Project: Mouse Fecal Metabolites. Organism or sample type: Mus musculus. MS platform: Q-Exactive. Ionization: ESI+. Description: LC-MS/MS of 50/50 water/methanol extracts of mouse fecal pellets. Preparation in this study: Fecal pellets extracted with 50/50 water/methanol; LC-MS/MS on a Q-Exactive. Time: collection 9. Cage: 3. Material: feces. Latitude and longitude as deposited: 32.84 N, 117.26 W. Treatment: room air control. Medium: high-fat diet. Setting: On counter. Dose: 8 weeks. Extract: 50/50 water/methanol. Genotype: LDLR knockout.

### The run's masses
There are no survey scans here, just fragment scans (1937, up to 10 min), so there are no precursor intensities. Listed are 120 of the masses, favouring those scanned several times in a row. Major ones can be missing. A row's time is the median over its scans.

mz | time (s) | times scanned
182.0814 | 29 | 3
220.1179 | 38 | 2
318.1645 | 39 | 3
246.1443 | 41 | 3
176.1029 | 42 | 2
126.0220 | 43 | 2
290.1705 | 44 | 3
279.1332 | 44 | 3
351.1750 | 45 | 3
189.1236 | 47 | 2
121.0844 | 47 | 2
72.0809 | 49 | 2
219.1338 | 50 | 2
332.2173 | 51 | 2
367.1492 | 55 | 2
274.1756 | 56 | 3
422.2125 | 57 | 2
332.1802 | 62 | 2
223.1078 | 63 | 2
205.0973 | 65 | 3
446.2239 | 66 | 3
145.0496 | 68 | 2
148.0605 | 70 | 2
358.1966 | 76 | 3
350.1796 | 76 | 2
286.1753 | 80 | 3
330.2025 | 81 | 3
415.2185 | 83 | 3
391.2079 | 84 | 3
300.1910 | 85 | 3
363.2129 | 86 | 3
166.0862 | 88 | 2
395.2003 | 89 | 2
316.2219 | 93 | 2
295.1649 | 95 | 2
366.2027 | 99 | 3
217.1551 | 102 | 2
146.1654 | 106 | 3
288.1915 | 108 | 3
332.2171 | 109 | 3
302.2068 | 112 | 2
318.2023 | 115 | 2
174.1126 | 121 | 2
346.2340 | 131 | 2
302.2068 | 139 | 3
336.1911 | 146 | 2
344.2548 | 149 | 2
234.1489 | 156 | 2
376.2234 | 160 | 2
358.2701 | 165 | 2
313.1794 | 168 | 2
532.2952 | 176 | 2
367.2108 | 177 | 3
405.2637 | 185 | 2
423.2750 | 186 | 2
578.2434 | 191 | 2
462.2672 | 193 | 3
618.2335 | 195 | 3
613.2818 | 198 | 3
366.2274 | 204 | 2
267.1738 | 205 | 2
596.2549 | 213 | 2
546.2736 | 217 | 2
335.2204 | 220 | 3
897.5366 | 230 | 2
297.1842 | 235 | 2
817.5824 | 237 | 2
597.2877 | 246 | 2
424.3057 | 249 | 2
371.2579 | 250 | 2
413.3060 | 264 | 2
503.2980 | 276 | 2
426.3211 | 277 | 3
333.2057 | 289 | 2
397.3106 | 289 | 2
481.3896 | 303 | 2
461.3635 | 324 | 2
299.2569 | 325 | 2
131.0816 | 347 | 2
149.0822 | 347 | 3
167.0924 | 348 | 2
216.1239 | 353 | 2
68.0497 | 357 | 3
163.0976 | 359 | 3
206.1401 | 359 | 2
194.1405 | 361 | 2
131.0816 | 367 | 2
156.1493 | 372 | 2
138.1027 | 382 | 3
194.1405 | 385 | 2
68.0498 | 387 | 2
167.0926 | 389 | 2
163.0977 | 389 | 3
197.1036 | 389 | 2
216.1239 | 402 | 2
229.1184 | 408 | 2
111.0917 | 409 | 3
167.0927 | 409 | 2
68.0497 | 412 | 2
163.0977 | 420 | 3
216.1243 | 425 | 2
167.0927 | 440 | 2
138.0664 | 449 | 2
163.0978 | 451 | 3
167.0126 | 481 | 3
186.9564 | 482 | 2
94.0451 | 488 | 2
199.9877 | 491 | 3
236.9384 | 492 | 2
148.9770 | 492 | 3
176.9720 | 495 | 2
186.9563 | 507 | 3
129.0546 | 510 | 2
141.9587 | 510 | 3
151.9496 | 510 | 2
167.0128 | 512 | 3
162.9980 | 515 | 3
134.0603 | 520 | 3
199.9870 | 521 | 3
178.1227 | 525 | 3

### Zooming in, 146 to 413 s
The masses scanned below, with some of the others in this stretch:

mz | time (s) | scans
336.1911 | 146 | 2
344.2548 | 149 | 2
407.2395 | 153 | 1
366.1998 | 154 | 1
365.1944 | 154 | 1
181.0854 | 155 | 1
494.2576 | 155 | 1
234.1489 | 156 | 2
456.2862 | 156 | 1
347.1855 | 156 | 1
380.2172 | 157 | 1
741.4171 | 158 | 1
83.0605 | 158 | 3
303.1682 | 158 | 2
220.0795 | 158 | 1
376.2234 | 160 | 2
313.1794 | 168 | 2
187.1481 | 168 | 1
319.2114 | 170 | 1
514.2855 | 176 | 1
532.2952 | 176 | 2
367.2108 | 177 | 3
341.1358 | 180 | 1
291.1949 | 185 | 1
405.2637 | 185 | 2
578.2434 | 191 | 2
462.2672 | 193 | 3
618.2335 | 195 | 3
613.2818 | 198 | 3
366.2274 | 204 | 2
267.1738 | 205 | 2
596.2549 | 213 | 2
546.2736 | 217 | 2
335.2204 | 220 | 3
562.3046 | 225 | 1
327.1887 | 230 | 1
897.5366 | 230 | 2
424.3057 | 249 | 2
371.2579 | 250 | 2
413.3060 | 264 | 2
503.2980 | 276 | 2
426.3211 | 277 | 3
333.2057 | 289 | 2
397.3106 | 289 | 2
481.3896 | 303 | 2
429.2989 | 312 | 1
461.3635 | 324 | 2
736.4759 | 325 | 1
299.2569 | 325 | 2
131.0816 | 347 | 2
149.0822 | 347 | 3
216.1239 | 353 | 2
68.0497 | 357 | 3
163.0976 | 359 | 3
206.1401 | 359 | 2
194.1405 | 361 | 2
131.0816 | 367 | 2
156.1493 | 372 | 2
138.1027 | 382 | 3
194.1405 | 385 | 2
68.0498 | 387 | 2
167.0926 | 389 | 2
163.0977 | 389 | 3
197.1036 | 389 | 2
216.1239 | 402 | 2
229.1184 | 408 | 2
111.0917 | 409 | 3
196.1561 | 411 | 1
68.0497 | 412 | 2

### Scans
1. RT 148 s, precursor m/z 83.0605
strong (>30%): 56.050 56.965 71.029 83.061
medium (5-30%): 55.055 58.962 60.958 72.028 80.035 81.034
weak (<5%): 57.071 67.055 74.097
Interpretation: Composition C4H7N2+; not identified further. This scan alone may not settle the call.

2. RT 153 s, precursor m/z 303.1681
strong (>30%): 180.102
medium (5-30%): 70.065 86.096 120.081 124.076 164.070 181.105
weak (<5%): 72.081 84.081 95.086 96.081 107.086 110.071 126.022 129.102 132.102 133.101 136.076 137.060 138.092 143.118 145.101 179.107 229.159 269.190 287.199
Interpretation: Best ion formula, uncertain: C17H23N2O3+.
Assigned peaks:
  70.065 C4H8N+
  72.081 C4H10N+
  86.096 C5H12N+
  120.081 C8H10N+ (C9H13NO3 lost)
  124.076 C7H10NO+ (C10H13NO2 lost)
  143.118 C7H15N2O+ (C10H8O2 lost)
  164.070 C9H10NO2+ (C8H13NO lost)
  180.102 C10H14NO2+ (C7H9NO lost)

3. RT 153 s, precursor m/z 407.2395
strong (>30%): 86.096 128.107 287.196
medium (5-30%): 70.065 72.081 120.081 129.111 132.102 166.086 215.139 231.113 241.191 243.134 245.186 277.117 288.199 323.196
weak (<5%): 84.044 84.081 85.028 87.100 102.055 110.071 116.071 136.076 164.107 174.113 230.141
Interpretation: Mass differences fit C6H10O5 to 245.186. By mass alone: 120.081 C8H10N+, 86.096 C5H12N+, 72.081 C4H10N+, 70.065 C4H8N+. Tentative formulas, best first: C18H35N2O8+ 0.13. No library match.

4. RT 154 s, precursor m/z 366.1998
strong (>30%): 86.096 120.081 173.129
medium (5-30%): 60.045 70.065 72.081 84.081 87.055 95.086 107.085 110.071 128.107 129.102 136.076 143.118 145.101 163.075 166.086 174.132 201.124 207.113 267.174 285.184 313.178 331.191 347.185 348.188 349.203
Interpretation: C18H28N3O5+; most likely C18H27N3O5 as [M+H]+. No structure assigned.
Candidates for C18H27N3O5 [M+H]+, with the chance of each:
  Ser-Ile-Phe, CCC(C)C(NC(=O)C(N)CO)C(=O)NC(Cc1ccccc1)C(=O)O 23%
  Ser-Leu-Phe, CC(C)CC(NC(=O)C(N)CO)C(=O)NC(Cc1ccccc1)C(=O)O 13%
  none of these 64%
Assigned peaks:
  60.045 C2H6NO+
  70.065 C4H8N+
  72.081 C4H10N+
  84.081 C5H10N+
  86.096 C5H12N+
  87.055 C3H7N2O+
  95.086 C7H11+
  107.085 C8H11+
  110.071 C5H8N3+
  120.081 C8H10N+
  128.107 C7H14NO+
  129.102 C6H13N2O+
  136.076 C8H10NO+
  143.118 C7H15N2O+
  145.101 C11H13+
  163.075 C10H11O2+
  166.086 C9H12NO2+
  173.129 C8H17N2O2+ (C10H11NO3 lost)
  201.124 C9H17N2O3+ (C9H11NO2 lost)
  207.113 C11H15N2O2+ (C7H13NO3 lost)
  313.178 C15H25N2O5+ (C3H3N lost)
  331.191 C18H25N3O3+•
  347.185 C18H25N3O4+•

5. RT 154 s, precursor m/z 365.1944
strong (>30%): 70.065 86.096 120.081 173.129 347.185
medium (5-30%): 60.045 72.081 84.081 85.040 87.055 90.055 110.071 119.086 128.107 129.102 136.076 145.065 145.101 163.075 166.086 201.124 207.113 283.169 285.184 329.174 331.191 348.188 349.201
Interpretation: Mass differences fit H2O to 347.185, 2 H2O to 329.174. By mass alone: 145.101 C11H13+, 120.081 C8H10N+, 119.086 C9H11+, 90.055 C3H8NO2+, 87.055 C3H7N2O+, 86.096 C5H12N+, 85.040 C3H5N2O+, 84.081 C5H10N+, 72.081 C4H10N+, 70.065 C4H8N+, 60.045 C2H6NO+. Formula: undetermined. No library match.

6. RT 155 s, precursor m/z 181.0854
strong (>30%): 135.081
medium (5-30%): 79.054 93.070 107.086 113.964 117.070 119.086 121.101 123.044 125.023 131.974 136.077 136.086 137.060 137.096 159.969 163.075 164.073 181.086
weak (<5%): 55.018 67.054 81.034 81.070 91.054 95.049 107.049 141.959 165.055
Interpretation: C10H13O3+; most likely C10H12O3 as [M+H]+. No structure assigned.
Assigned peaks:
  55.018 C3H3O+ (C7H10O2 lost)
  67.054 C5H7+ (C5H6O3 lost)
  79.054 C6H7+ (C4H6O3 lost)
  81.034 C5H5O+ (C5H8O2 lost)
  81.070 C6H9+ (C4H4O3 lost)
  91.054 C7H7+ (C3H6O3 lost)
  93.070 C7H9+ (C3H4O3 lost)
  95.049 C6H7O+ (C4H6O2 lost)
  107.086 C8H11+ (C2H2O3 lost)
  117.070 C9H9+ (CH2O2 + H2O lost)
  119.086 C9H11+ (CH2O3 lost)
  123.044 C7H7O2+ (C3H6O lost)
  125.023 C6H5O3+ (C4H8 lost)
  135.081 C9H11O+ (CH2O2 lost)
  137.060 C8H9O2+ (C2H4O lost)
  137.096 C9H13O+ (CO2 lost)
  163.075 C10H11O2+ (H2O lost)
  181.086 C10H13O3+ precursor

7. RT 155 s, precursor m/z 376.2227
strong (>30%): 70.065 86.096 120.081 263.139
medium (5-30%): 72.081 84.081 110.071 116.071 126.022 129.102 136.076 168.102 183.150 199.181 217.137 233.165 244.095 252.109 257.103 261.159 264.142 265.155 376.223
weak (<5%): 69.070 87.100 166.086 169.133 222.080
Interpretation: C20H30N3O4+; most likely C20H29N3O4 as [M+H]+. No structure assigned.
Assigned peaks:
  69.070 C5H9+
  70.065 C4H8N+
  72.081 C4H10N+
  84.081 C5H10N+
  86.096 C5H12N+
  110.071 C5H8N3+
  116.071 C5H10NO2+
  120.081 C8H10N+
  129.102 C6H13N2O+
  136.076 C8H10NO+
  166.086 C9H12NO2+
  168.102 C9H14NO2+
  169.133 C9H17N2O+
  183.150 C10H19N2O+ (C10H11NO3 lost)
  199.181 C11H23N2O+ (C9H7NO3 lost)
  233.165 C14H21N2O+ (C6H9NO3 lost)
  244.095 C14H14NO3+ (C6H16N2O lost)
  257.103 C15H15NO3+•
  261.159 C15H21N2O2+ (C5H9NO2 lost)
  263.139 C14H19N2O3+ (C6H11NO lost)
  265.155 C14H21N2O3+ (C6H9NO lost)
  376.223 C20H30N3O4+ precursor

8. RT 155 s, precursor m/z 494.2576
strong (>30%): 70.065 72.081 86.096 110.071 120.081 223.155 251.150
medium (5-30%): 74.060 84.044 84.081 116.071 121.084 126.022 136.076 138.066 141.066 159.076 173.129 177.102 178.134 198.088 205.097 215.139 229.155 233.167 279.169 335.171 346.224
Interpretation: C23H36N5O7+; most likely C23H35N5O7 as [M+H]+. No structure assigned. Likely class: Polypeptides. This scan alone may not settle the call.
Assigned peaks:
  70.065 C4H8N+
  72.081 C4H10N+
  74.060 C3H8NO+
  84.044 C4H6NO+
  84.081 C5H10N+
  86.096 C5H12N+
  110.071 C5H8N3+
  116.071 C5H10NO2+
  120.081 C8H10N+
  136.076 C8H10NO+
  138.066 C6H8N3O+
  141.066 C6H9N2O2+
  159.076 C6H11N2O3+
  173.129 C8H17N2O2+
  177.102 C10H13N2O+
  178.134 C10H16N3+
  198.088 C8H12N3O3+
  205.097 C11H13N2O2+
  215.139 C10H19N2O3+
  229.155 C11H21N2O3+
  279.169 C15H23N2O3+
  335.171 C16H23N4O4+ (C7H13NO3 lost)

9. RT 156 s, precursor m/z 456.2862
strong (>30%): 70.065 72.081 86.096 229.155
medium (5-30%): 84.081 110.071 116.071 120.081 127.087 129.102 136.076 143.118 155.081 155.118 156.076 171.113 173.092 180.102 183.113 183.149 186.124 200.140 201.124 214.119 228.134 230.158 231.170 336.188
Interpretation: By mass alone: 120.081 C8H10N+, 116.071 C5H10NO2+, 86.096 C5H12N+, 84.081 C5H10N+, 72.081 C4H10N+, 70.065 C4H8N+. Tentative formulas, best first: C26H38N3O4+ 0.14. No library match.

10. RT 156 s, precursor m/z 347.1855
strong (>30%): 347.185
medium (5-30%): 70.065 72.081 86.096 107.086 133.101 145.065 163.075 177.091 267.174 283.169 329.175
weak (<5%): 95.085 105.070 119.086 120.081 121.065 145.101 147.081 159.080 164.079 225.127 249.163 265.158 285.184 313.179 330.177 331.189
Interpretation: Mass differences fit H2O to 329.175, CH2O2 + H2O to 283.169. By mass alone: 145.101 C11H13+, 133.101 C10H13+, 120.081 C8H10N+, 119.086 C9H11+, 107.086 C8H11+, 105.070 C8H9+, 95.085 C7H11+, 86.096 C5H12N+, 72.081 C4H10N+, 70.065 C4H8N+. Tentative formulas, best first: C21H23N4O+ 0.41. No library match.

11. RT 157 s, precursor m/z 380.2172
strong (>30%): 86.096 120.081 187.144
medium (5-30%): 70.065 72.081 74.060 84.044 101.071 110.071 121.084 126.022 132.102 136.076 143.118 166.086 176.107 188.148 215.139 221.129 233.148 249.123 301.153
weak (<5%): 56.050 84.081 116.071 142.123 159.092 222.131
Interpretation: C19H30N3O5+; most likely C19H29N3O5 as [M+H]+. No structure assigned. Likely class: Polypeptides.
Candidates for C19H29N3O5 [M+H]+, with the chance of each:
  Thr-Phe-Ile, CCC(C)C(NC(=O)C(Cc1ccccc1)NC(=O)C(N)C(C)O)C(=O)O 16%
  Thr-Phe-Leu, CC(C)CC(NC(=O)C(Cc1ccccc1)NC(=O)C(N)C(C)O)C(=O)O 5%
  none of these 79%
Assigned peaks:
  56.050 C3H6N+
  70.065 C4H8N+
  72.081 C4H10N+
  74.060 C3H8NO+
  84.044 C4H6NO+
  84.081 C5H10N+
  86.096 C5H12N+
  101.071 C4H9N2O+
  110.071 C5H8N3+
  116.071 C5H10NO2+
  120.081 C8H10N+
  132.102 C6H14NO2+
  136.076 C8H10NO+
  142.123 C8H16NO+
  143.118 C7H15N2O+
  159.092 C10H11N2+
  166.086 C9H12NO2+
  176.107 C11H14NO+
  187.144 C9H19N2O2+ (C10H11NO3 lost)
  215.139 C10H19N2O3+ (C9H11NO2 lost)
  221.129 C12H17N2O2+ (C7H13NO3 lost)
  233.148 C10H21N2O4+ (C9H9NO lost)
  249.123 C13H17N2O3+ (C6H13NO2 lost)
  301.153 C17H21N2O3+

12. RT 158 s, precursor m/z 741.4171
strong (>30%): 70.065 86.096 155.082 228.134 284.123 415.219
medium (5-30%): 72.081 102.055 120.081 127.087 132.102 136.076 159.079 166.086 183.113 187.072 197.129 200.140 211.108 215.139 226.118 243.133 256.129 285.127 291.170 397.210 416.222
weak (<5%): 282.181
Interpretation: By mass alone: 120.081 C8H10N+, 102.055 C4H8NO2+, 86.096 C5H12N+, 72.081 C4H10N+, 70.065 C4H8N+. Formula: undetermined. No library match.

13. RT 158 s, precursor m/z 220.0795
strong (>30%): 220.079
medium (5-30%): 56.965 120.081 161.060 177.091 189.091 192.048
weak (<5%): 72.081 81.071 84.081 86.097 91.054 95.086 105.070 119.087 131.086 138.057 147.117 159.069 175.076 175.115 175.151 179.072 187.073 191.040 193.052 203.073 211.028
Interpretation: Mass differences fit C2H4 to 192.048. By mass alone: 131.086 C10H11+, 120.081 C8H10N+, 105.070 C8H9+, 95.086 C7H11+, 91.054 C7H7+, 81.071 C6H9+. Formula: undetermined. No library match.

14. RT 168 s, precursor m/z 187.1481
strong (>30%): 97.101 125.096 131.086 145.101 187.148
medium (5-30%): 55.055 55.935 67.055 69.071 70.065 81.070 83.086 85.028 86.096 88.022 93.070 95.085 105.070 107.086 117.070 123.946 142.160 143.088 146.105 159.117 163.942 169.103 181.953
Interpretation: Mass differences fit C2H4 to 159.117, C3H6 to 145.101, C4H8 to 131.086. By mass alone: 159.117 C12H15+, 145.101 C11H13+, 131.086 C10H11+, 117.070 C9H9+, 107.086 C8H11+, 105.070 C8H9+, 95.085 C7H11+, 93.070 C7H9+, 83.086 C6H11+, 81.070 C6H9+, 69.071 C5H9+, 67.055 C5H7+, 55.055 C4H7+. Formula: undetermined. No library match.

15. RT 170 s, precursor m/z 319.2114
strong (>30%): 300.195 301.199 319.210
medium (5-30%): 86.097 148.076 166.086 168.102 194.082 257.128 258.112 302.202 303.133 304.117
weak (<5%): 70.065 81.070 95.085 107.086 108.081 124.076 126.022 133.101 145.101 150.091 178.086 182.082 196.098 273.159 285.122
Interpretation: Tentative formulas, best first: C16H31O6+ 0.67. The first would be C16H30O6 as [M+H]+. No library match.

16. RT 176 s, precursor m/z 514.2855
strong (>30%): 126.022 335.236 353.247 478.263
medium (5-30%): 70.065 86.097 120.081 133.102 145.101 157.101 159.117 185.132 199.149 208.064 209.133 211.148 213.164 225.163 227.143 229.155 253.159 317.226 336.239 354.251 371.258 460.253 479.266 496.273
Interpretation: [M+H]+ of C26H43NO7S; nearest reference CC(CCC(=O)NCCS(=O)(=O)O)C1CCC2C3C(O)CC4CC(=O)CCC4(C)C3CC(O)C12C, or a close isomer.
Assigned peaks:
  126.022 C2H8NO3S+
  145.101 C11H13+
  157.101 C12H13+
  159.117 C12H15+
  185.132 C14H17+
  199.149 C15H19+
  208.064 C7H14NO4S+
  209.133 C16H17+
  211.148 C16H19+
  225.163 C17H21+
  227.143 C16H19O+
  253.159 C18H21O+
  317.226 C24H29+
  335.236 C24H31O+
  353.247 C24H33O2+
  460.253 C26H38NO4S+ (3 H2O lost)
  478.263 C26H40NO5S+ (2 H2O lost)

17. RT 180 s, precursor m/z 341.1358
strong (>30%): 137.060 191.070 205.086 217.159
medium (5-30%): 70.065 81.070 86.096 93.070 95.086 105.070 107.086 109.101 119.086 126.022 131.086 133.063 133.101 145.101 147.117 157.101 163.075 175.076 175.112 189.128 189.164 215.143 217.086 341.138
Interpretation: By mass alone: 157.101 C12H13+, 147.117 C11H15+, 145.101 C11H13+, 133.101 C10H13+, 131.086 C10H11+, 119.086 C9H11+, 109.101 C8H13+, 107.086 C8H11+, 105.070 C8H9+, 95.086 C7H11+, 93.070 C7H9+, 86.096 C5H12N+, 81.070 C6H9+, 70.065 C4H8N+. Formula: undetermined. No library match.

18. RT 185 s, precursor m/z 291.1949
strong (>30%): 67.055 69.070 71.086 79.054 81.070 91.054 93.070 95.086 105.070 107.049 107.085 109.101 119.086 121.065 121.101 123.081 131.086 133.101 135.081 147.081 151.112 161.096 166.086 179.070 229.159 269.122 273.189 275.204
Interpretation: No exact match. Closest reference: FA 18:3;O2 ([M+H-H2O]+ 293.2111), shifted by -2.0157 (-H2). That gives C18H27O3+. The formula is firmer than the structure.
Assigned peaks:
  67.055 C5H7+
  69.070 C5H9+
  79.054 C6H7+
  81.070 C6H9+
  91.054 C7H7+
  93.070 C7H9+ (C11H18O3 lost)
  95.086 C7H11+ (C11H16O3 lost)
  105.070 C8H9+ (C10H18O3 lost)
  107.049 C7H7O+ (C11H20O2 lost)
  107.085 C8H11+ (C10H16O3 lost)
  109.101 C8H13+ (C10H14O3 lost)
  119.086 C9H11+ (C9H16O3 lost)
  121.065 C8H9O+ (C10H18O2 lost)
  121.101 C9H13+ (C9H14O3 lost)
  123.081 C8H11O+ (C10H16O2 lost)
  131.086 C10H11+ (C8H16O3 lost)
  133.101 C10H13+ (C8H14O3 lost)
  135.081 C9H11O+ (C9H16O2 lost)
  147.081 C10H11O+ (C8H16O2 lost)
  151.112 C10H15O+ (C8H12O2 lost)
  161.096 C11H13O+ (C7H14O2 lost)

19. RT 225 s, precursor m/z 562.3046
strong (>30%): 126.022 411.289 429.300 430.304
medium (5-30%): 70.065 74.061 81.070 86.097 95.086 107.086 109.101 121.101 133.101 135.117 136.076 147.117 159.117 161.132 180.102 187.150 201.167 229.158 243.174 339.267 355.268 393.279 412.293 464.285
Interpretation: Composition C27H48NO9S+; not identified further. Likely class: Steroids and steroid derivatives.
Assigned peaks:
  81.070 C6H9+
  95.086 C7H11+
  107.086 C8H11+
  109.101 C8H13+
  121.101 C9H13+
  133.101 C10H13+
  135.117 C10H15+
  147.117 C11H15+
  159.117 C12H15+
  161.132 C12H17+
  180.102 C10H14NO2+
  187.150 C11H23S+
  201.167 C12H25S+
  229.158 C16H21O+
  243.174 C17H23O+
  339.267 C24H35O+
  355.268 C21H39O2S+
  393.279 C24H41O2S+ (C3H7NO7 lost)
  429.300 C24H45O4S+ (C3H3NO5 lost)

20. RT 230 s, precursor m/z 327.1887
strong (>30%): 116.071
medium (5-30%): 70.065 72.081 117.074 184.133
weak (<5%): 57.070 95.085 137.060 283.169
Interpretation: C16H27N2O5+; most likely C16H26N2O5 as [M+H]+. No structure assigned. Likely class: Carboxylic acids and derivatives.
Candidates for C16H26N2O5 [M+H]+, with the chance of each:
  CC(C)CC(=O)C(=O)NC(C(=O)N1CCCC1C(=O)O)C(C)C (in silico) 7%
  CCC(C)C(=O)C(=O)NC(C(=O)N1CCCC1C(=O)O)C(C)C (in silico) 5%
  none of these 88%
Assigned peaks:
  57.070 C4H9+
  70.065 C4H8N+
  72.081 C4H10N+
  116.071 C5H10NO2+
  184.133 C10H18NO2+ (C6H9NO3 lost)

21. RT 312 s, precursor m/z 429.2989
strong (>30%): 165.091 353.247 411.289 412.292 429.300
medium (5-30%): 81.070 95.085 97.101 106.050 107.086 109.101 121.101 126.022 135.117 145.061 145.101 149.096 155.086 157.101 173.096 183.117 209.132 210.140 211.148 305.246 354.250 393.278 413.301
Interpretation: Composition C25H42NaO4+; not identified further. Another ion of the same compound would help confirm this.
Assigned peaks:
  81.070 C6H9+
  95.085 C7H11+
  97.101 C7H13+
  107.086 C8H11+
  109.101 C8H13+
  121.101 C9H13+
  135.117 C10H15+
  145.101 C11H13+
  149.096 C10H13O+
  155.086 C12H11+
  157.101 C12H13+
  165.091 C10H13O2+
  173.096 C12H13O+
  183.117 C14H15+
  209.132 C16H17+
  210.140 C16H18+•
  211.148 C16H19+
  411.289 C25H40NaO3+ (H2O lost)
  429.300 C25H42NaO4+ precursor

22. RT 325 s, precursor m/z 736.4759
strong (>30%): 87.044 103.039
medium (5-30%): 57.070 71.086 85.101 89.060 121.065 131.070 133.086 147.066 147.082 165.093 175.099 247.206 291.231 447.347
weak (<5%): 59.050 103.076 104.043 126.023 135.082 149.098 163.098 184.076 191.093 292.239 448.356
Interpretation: By mass alone: 103.039 C4H7O3+, 89.060 C4H9O2+, 87.044 C4H7O2+, 85.101 C6H13+, 71.086 C5H11+, 57.070 C4H9+. Formula: undetermined. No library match.

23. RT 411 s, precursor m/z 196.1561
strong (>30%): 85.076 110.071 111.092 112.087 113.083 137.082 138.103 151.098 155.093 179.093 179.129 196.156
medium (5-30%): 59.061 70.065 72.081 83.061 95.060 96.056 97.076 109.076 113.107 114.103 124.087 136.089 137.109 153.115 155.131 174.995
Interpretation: Best ion formula, uncertain: C9H18N5+.
Assigned peaks:
  59.061 C2H7N2+ (C7H11N3 lost)
  70.065 C4H8N+ (C5H10N4 lost)
  72.081 C4H10N+ (C5H8N4 lost)
  83.061 C4H7N2+ (C5H11N3 lost)
  85.076 C4H9N2+ (C5H9N3 lost)
  95.060 C5H7N2+ (C4H11N3 lost)
  96.056 C4H6N3+ (C5H12N2 lost)
  97.076 C5H9N2+ (C4H9N3 lost)
  109.076 C6H9N2+ (C3H9N3 lost)
  110.071 C5H8N3+ (C4H10N2 lost)
  111.092 C6H11N2+ (C3H7N3 lost)
  112.087 C5H10N3+ (C4H8N2 lost)
  113.083 C4H9N4+ (C5H9N lost)
  113.107 C6H13N2+ (C3H5N3 lost)
  114.103 C5H12N3+ (C4H6N2 lost)
  124.087 C6H10N3+ (C3H8N2 lost)
  137.082 C6H9N4+ (C3H9N lost)
  138.103 C7H12N3+ (C2H6N2 lost)
  151.098 C7H11N4+ (C2H7N lost)
  179.129 C9H15N4+ (NH3 lost)
  196.156 C9H18N5+ precursor

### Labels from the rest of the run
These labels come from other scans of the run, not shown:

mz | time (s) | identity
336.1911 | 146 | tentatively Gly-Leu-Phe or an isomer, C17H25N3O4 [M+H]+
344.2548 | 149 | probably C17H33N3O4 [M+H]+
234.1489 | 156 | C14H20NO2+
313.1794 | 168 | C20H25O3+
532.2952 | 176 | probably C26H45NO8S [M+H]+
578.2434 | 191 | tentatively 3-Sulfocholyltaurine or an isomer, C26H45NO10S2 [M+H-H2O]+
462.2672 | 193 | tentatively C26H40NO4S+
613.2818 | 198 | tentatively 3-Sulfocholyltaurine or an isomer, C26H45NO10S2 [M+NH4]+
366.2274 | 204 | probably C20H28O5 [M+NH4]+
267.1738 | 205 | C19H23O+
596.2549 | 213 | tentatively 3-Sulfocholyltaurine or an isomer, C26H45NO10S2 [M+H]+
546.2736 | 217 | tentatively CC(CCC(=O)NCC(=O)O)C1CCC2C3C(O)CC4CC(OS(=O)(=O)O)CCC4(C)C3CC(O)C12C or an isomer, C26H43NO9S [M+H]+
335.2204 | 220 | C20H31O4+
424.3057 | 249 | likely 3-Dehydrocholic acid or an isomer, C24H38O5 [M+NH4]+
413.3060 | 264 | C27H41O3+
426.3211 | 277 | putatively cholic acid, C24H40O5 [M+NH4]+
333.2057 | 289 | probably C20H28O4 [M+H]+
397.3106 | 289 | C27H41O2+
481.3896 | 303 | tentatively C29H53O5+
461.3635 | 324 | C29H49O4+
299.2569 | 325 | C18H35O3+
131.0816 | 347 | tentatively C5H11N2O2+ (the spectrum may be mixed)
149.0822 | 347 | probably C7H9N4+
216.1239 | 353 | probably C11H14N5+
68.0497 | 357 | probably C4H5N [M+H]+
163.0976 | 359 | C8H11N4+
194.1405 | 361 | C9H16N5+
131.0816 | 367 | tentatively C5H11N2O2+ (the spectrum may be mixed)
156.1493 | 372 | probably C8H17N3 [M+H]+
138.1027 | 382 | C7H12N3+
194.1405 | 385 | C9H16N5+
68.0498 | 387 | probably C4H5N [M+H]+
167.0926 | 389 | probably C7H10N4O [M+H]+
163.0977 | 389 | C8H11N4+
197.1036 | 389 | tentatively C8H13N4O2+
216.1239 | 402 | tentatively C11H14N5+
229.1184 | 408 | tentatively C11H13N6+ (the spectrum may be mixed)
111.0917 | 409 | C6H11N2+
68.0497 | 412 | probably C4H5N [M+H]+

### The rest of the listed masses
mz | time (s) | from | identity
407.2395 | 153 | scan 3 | unassigned
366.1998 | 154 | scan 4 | probably C18H27N3O5 [M+H]+
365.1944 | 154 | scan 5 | unassigned
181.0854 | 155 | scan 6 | probably C10H12O3 [M+H]+
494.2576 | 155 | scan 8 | probably C23H35N5O7 [M+H]+
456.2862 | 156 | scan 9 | unassigned
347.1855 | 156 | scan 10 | unassigned
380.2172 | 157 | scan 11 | probably C19H29N3O5 [M+H]+
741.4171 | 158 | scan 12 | unassigned
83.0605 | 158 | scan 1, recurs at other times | probably C4H7N2+ (perhaps background, or a peak's tail)
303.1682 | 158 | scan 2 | tentatively C17H23N2O3+
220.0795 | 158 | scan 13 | unassigned
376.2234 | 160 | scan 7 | probably C20H29N3O4 [M+H]+
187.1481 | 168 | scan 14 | unassigned
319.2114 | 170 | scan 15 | unassigned
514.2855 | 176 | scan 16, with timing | tentatively CC(CCC(=O)NCCS(=O)(=O)O)C1CCC2C3C(O)CC4CC(=O)CCC4(C)C3CC(O)C12C or an isomer, C26H43NO7S [M+H]+, though it may just be [M+H-H2O]+ of the molecule that gives 532.2952 (C26H45NO8S)
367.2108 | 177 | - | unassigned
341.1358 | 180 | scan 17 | unassigned
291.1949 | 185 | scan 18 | C18H27O3+
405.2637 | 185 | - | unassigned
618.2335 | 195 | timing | probably [M+Na]+ of the molecule that gives 613.2818 (tentatively 3-Sulfocholyltaurine or an isomer)
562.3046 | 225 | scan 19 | C27H48NO9S+
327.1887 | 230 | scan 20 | probably C16H26N2O5 [M+H]+
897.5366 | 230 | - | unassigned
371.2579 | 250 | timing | probably [M+H-2H2O]+ of the molecule that gives 424.3057 (likely 3-Dehydrocholic acid or an isomer)
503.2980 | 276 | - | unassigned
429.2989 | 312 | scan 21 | probably C25H42NaO4+
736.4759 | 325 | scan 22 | unassigned
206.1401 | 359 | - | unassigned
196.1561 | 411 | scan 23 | tentatively C9H18N5+

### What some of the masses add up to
- At 198 s, 2 masses probably come from one molecule, tentatively 3-Sulfocholyltaurine or an isomer (C26H45NO10S2): 613.2818 [M+NH4]+ and 618.2335 [M+Na]+.
- At 249 s, 2 masses probably come from one molecule, likely 3-Dehydrocholic acid or an isomer (C24H38O5): 424.3057 [M+NH4]+ and 371.2579 [M+H-2H2O]+.